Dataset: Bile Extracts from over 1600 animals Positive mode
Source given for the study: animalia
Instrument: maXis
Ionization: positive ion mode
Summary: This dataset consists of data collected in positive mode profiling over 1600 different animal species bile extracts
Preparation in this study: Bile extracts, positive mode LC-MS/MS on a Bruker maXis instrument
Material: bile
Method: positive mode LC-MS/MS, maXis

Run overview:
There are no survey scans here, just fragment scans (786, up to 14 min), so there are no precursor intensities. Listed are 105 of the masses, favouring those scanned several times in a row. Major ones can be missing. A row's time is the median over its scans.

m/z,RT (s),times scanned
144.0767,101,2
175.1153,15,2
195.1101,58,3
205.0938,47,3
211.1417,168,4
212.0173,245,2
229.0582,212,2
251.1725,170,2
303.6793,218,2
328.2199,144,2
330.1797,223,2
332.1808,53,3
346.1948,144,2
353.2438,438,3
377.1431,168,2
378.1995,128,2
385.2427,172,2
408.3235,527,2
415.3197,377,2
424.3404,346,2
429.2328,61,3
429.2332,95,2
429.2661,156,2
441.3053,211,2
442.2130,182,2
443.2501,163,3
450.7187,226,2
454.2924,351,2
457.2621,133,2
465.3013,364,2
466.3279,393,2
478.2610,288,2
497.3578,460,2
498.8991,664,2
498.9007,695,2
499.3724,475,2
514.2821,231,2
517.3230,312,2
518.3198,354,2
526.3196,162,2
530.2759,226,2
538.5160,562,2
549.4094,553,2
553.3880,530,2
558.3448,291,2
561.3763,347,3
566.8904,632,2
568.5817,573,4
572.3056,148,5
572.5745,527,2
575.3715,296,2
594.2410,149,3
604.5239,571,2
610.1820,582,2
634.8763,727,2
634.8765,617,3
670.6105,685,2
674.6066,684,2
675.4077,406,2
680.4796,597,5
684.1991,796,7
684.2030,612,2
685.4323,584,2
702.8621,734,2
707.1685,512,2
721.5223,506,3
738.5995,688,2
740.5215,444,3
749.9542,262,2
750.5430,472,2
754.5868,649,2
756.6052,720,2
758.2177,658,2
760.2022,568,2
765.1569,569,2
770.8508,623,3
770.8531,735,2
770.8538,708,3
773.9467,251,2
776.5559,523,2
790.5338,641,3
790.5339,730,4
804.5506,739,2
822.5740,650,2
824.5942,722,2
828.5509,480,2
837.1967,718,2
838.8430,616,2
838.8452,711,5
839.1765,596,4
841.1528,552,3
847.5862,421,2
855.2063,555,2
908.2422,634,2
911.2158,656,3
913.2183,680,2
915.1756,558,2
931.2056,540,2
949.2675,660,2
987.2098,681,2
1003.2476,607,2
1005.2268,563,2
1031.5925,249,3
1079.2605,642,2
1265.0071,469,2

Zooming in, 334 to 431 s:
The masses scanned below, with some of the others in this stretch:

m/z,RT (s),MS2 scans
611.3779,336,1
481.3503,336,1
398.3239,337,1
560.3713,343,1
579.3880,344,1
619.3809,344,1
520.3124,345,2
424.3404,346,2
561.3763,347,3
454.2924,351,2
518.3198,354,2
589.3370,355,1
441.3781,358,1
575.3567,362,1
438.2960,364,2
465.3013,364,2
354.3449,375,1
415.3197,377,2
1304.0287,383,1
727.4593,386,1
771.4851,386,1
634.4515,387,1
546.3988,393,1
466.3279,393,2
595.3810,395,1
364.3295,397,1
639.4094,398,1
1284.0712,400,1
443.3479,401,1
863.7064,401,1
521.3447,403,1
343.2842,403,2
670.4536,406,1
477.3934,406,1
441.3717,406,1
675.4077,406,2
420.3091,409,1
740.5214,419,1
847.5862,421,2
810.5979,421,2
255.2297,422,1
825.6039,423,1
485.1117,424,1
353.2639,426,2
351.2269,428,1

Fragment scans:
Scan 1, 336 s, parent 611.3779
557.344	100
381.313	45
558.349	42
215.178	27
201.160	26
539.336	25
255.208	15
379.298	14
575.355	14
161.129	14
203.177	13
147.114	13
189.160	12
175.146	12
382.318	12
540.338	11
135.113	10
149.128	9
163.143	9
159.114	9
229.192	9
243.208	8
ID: Composition C33H55O10+; not identified further. Class: Steroids and steroid derivatives.
Peak formulas, by exact mass:
- 147.114 C11H15+
- 159.114 C12H15+
- 161.129 C12H17+
- 175.146 C13H19+
- 189.160 C14H21+
- 201.160 C15H21+
- 203.177 C15H23+
- 215.178 C16H23+
- 229.192 C17H25+
- 243.208 C18H27+
- 255.208 C19H27+
- 379.298 C20H43O6+
- 381.313 C27H41O+
- 539.336 C33H47O6+
- 557.344 C33H49O7+ (loss of 3 H2O)
- 575.355 C33H51O8+ (loss of 2 H2O)

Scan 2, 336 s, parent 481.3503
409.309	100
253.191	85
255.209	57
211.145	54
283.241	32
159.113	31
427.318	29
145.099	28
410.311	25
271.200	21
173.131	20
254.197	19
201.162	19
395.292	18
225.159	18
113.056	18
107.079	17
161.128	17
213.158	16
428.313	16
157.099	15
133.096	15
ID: Ion C28H49O6+, likely [M+H]+ of C28H48O6; structure open. Class: Steroids and steroid derivatives.
Structure candidates for C28H48O6 [M+H]+, most likely first:
- COC(=O)C(C)CCC(O)C(C)C1CCC2C3C(O)CC4CC(O)CCC4(C)C3CC(O)C12C (47%)
- CC(CCC(C)(O)C(C)C(=O)O)C1CCC2C3C(O)CC4CC(O)CCC4(C)C3CC(O)C12C (5%)
- not listed (48%)
Peak formulas, by exact mass:
- 145.099 C11H13+
- 157.099 C12H13+
- 173.131 C13H17+
- 201.162 C15H21+
- 211.145 C16H19+
- 225.159 C17H21+
- 253.191 C19H25+
- 255.209 C19H27+
- 395.292 C27H39O2+
- 409.309 C28H41O2+
- 427.318 C28H43O3+ (loss of 3 H2O)

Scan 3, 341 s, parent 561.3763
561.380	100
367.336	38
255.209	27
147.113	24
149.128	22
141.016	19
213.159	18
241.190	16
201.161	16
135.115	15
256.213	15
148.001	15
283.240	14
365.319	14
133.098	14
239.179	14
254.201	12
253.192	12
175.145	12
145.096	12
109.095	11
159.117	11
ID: Tentative composition C33H53O7+.
Structure candidates for C33H52O7 [M+H]+, most likely first:
- Vitamin D3 glucosiduronate, C=C1CCC(OC2OC(C(=O)O)C(O)C(O)C2O)CC1=CC=C1CCCC2(C)C1CCC2C(C)CCCC(C)C (23%)
- COC(=O)OCOC(=O)CCC(=O)OC1CCC2(C)C(=CCC3C2CCC2(C)C(CCCCC(C)C)CCC32)C1 (3%)
- not listed (74%)
Peak formulas, by exact mass:
- 133.098 C10H13+
- 135.115 C10H15+
- 141.016 C6H5O4+
- 175.145 C13H19+
- 201.161 C15H21+
- 239.179 C18H23+
- 241.190 C18H25+
- 253.192 C19H25+
- 255.209 C19H27+
- 283.240 C21H31+
- 365.319 C27H41+
- 367.336 C27H43+
- 561.380 precursor

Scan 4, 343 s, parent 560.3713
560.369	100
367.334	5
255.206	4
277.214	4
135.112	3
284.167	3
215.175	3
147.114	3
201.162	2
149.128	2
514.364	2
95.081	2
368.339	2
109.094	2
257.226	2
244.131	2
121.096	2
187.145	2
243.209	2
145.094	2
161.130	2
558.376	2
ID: Neutral losses: CH2O2 to 514.364. Low-mass fragments fit 145.094 C6H13N2O2+. Candidate ion formulas, none certain: C27H56NNaO7P+ 0.11.

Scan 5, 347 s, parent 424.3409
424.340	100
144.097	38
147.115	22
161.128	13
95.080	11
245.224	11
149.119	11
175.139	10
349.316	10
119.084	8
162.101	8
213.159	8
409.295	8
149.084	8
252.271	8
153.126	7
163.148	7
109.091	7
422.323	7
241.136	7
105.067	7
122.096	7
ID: Tentative composition C25H46NO4+. This scan alone may not settle the call.

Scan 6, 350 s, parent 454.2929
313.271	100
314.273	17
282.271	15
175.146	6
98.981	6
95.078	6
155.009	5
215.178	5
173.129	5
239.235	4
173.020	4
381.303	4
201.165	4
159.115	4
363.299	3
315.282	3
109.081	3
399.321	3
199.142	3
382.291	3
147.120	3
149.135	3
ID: LPE 16:0, C21H44NO7P, [M+H]+; lysophosphatidylethanolamine by its class-specific fragments. Branching and the place of the chain on the backbone are not determined.
Peak formulas, by exact mass:
- 155.009 C3H8O5P+
- 173.129 C13H17+
- 175.146 C13H19+
- 215.178 C16H23+
- 239.235 C16H31O+
- 313.271 C19H37O3+

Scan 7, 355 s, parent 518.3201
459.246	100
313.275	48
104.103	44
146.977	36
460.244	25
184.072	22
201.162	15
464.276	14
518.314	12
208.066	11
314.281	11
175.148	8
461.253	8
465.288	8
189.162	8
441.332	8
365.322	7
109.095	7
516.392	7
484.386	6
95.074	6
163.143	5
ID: A weak lead: LPC 16:0, C24H50NO7P, [M+Na]+.
Peak formulas, by exact mass:
- 175.148 C13H19+
- 189.162 C14H21+
- 441.332 C22H50O6P+ (loss of C2NNaO)
- 459.246 C21H41NaO7P+ (loss of C3H9N)
- 460.244 C20H40NNaO7P+ (loss of C4H10)
- 518.314 precursor

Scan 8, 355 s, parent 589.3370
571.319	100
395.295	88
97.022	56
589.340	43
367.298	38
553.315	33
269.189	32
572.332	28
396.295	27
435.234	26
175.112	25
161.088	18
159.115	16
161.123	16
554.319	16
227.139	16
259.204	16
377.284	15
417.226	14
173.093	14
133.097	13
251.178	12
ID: Neutral losses: H2O to 571.319, 2 H2O to 553.315.

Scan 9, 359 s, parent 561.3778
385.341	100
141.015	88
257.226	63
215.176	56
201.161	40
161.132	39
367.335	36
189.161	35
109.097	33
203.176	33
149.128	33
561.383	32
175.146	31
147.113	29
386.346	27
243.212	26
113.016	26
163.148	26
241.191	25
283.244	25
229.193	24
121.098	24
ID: Tentative composition C33H53O7+.
Peak formulas, by exact mass:
- 121.098 C9H13+
- 161.132 C12H17+
- 163.148 C12H19+
- 175.146 C13H19+
- 189.161 C14H21+
- 201.161 C15H21+
- 203.176 C15H23+
- 215.176 C16H23+
- 229.193 C17H25+
- 241.191 C18H25+
- 257.226 C19H29+
- 367.335 C27H43+
- 385.341 C27H45O+

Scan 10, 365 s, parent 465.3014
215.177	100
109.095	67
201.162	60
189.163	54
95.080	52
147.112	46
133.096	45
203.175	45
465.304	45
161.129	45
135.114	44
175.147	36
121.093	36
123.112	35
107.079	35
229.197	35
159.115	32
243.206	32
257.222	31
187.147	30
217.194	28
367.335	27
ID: Ion C27H45O4S+, likely [M+H-2H2O]+ of C27H48O6S; structure open. Class: Steroids and steroid derivatives.
Structure candidates for C27H48O6S [M+H-2H2O]+, most likely first:
- CC(C)C(CCC(C)C1CCC2C3C(O)CC4CC(O)CCC4(C)C3CCC12C)OS(=O)(=O)O (17%)
- CC(CCCC(C)C1CCC2C3C(O)CC4CC(O)CCC4(C)C3CCC12C)COS(=O)(=O)O (in silico) (8%)
- not listed (75%)
Peak formulas, by exact mass:
- 159.115 C12H15+
- 161.129 C12H17+
- 175.147 C13H19+
- 187.147 C14H19+
- 189.163 C14H21+
- 201.162 C15H21+
- 203.175 C15H23+
- 215.177 C16H23+
- 229.197 C14H29S+
- 243.206 C18H27+
- 257.222 C19H29+
- 367.335 C27H43+ (loss of H2O4S)

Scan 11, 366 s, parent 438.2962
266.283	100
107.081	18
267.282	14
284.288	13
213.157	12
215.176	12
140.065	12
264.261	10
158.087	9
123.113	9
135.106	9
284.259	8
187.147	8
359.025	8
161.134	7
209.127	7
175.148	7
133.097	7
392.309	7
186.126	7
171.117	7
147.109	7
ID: Likely the lipid LPE O-16:1 (C21H44NO6P, [M+H]+). This scan alone may not settle the call.
Peak formulas, by exact mass:
- 175.148 C13H19+
- 186.126 C13H16N+
- 187.147 C14H19+
- 209.127 C9H22O3P+
- 215.176 C16H23+
- 266.283 C18H36N+

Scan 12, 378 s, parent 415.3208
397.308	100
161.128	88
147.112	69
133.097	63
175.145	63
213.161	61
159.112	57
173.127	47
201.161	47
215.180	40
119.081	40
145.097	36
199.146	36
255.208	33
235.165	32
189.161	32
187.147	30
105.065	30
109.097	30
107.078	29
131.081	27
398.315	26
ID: Composition C27H43O3+; not identified further. This scan alone may not settle the call.

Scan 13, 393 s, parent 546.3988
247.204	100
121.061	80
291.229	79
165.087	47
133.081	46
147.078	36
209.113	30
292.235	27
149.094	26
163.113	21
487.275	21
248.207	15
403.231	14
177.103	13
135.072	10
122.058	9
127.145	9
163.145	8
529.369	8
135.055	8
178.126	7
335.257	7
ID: Ion C29H56NO8+, likely [M+NH4]+ of C29H52O8; structure open.
Structure candidates for C29H52O8 [M+NH4]+, most likely first:
- CCCCCCCCCc1ccc(OCCOCCOCCOCCOCCOCCOCCO)cc1 (53%)
- CCCCCCCCCc1ccccc1OCCOCCOCCOCCOCCOCCOCCO (5%)
- not listed (42%)
Peak formulas, by exact mass:
- 127.145 C9H19+
- 147.078 C10H11O+
- 149.094 C10H13O+
- 209.113 C12H17O3+
- 247.204 C17H27O+
- 291.229 C19H31O2+
- 403.231 C20H35O8+
- 529.369 C29H53O8+ (loss of NH3)

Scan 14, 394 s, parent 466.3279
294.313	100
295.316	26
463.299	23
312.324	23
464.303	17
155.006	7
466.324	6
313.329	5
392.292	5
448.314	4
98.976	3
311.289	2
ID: Ion C23H49NO6P+, likely [M+H]+ of C23H48NO6P; structure open. Class: Glycerophospholipids.
Structure candidates for C23H48NO6P [M+H]+, most likely first:
- CCCCCCCCC=CCCCCCCCCNCCOP(=O)(O)OCC(O)CO (in silico) (9%)
- not listed (91%)
Peak formulas, by exact mass:
- 294.313 C20H40N+
- 312.324 C20H42NO+
- 392.292 C20H43NO4P+ (loss of C3H6O2)
- 448.314 C23H47NO5P+ (loss of H2O)
- 466.324 precursor

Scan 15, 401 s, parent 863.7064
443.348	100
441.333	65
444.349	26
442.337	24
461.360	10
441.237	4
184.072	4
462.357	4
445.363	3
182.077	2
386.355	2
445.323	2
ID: Composition C54H96NaO6+; not identified further. Class: Steroids and steroid derivatives.

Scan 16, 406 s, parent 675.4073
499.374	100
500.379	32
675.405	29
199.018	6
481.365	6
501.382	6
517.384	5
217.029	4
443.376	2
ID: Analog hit: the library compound | CC(CCC(=O)O)C1CCC2C3CCC4CC(OC5OC(C(=O)O)C(O)C(O)C5O)CCC4(C)C3CC(O)C12C | [M+Na]+ | delta +84.0939 | +C6H12. Ion C36H60NaO10+, neutral C36H60O10.
Peak formulas, by exact mass:
- 199.018 C6H8NaO6+
- 217.029 C6H10NaO7+
- 675.405 precursor

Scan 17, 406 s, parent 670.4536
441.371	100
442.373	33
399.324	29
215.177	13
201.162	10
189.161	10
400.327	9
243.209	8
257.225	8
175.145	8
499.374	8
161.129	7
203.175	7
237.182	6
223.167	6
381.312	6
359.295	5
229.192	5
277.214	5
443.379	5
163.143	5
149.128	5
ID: Comes out with scan 16, and the two masses fit one molecule, C36H60O10, as [M+Na]+ there and [M+NH4]+ here. The ion is then C36H64NO10+.
Peak formulas, by exact mass:
- 161.129 C12H17+
- 175.145 C13H19+
- 189.161 C14H21+
- 201.162 C15H21+
- 203.175 C15H23+
- 215.177 C16H23+
- 223.167 C14H23O2+
- 229.192 C17H25+
- 237.182 C15H25O2+
- 243.209 C18H27+
- 257.225 C19H29+
- 277.214 C18H29O2+
- 359.295 C24H39O2+
- 399.324 C27H43O2+
- 441.371 C30H49O2+

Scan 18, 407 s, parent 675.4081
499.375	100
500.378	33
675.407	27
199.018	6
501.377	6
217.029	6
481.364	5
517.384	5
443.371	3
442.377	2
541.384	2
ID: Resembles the [M+Na]+ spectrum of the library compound (CC(CCC(=O)O)C1CCC2C3CCC4CC(OC5OC(C(=O)O)C(O)C(O)C5O)CCC4(C)C3CC(O)C12C, m/z 591.3140); the precursor differs by +C6H12. Formula C36H60O10, [M+Na]+.
Peak formulas, by exact mass:
- 217.029 C6H10NaO7+
- 443.371 C26H51O5+
- 675.407 precursor

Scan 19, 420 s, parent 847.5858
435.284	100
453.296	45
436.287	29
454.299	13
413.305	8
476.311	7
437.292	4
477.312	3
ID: Composition C54H80NaO6+; not identified further.
Peak formulas, by exact mass:
- 413.305 C27H41O3+

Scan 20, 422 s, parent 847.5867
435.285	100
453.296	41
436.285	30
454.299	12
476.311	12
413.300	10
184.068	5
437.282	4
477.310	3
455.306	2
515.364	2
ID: Composition C54H80NaO6+; not identified further.

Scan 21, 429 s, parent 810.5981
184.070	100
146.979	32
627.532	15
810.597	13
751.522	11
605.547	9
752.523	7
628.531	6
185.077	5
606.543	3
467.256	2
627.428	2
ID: Composition C44H86NNaO8P+; not identified further. Class: Glycerophospholipids.
Peak formulas, by exact mass:
- 146.979 C2H5NaO4P+
- 185.077 C7H14NaO4+
- 751.522 C41H77NaO8P+ (loss of C3H9N)
- 810.597 precursor

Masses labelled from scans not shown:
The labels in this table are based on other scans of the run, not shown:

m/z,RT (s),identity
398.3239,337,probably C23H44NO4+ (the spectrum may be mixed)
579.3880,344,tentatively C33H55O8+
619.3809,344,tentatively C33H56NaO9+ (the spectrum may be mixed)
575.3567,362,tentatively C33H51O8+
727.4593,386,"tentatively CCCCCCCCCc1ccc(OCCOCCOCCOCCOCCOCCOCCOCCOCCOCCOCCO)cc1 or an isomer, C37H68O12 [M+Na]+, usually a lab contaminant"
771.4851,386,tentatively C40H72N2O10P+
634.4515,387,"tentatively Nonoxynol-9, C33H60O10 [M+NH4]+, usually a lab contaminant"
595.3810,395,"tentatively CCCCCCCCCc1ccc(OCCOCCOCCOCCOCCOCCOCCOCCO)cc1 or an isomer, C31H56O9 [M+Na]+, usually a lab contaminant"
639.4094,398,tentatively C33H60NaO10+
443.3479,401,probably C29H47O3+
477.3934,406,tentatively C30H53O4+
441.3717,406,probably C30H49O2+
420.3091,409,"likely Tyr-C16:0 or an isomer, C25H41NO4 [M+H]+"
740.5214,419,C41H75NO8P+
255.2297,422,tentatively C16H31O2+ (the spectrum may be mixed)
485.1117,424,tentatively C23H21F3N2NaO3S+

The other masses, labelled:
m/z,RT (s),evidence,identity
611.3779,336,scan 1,C33H55O10+
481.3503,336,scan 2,probably C28H48O6 [M+H]+
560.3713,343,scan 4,not assigned
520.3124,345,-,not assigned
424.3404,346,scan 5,tentatively C25H46NO4+
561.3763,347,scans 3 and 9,tentatively C33H53O7+
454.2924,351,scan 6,"LPE 16:0, C21H44NO7P [M+H]+"
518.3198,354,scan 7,"tentatively LPC 16:0, C24H50NO7P [M+Na]+"
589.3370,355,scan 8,not assigned
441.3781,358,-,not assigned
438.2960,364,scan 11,"likely LPE O-16:1, C21H44NO6P [M+H]+"
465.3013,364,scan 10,probably C27H48O6S [M+H-2H2O]+
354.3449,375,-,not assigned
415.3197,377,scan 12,probably C27H43O3+
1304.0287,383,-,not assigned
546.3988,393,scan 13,probably C29H52O8 [M+NH4]+
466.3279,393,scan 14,probably C23H48NO6P [M+H]+
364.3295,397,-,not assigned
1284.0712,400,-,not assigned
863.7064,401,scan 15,C54H96NaO6+
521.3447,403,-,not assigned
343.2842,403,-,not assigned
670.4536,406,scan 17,probably C36H60O10 [M+NH4]+
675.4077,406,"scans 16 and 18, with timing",probably [M+Na]+ of the molecule that gives 670.4536 (C36H60O10)
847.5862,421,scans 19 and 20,C54H80NaO6+
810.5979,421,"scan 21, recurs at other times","C44H86NNaO8P+ (perhaps background, or a peak's tail)"
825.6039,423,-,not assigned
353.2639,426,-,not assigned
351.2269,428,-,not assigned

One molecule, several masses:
- At 406 s, 2 masses probably come from one molecule, C36H60O10: 670.4536 [M+NH4]+ and 675.4077 [M+Na]+.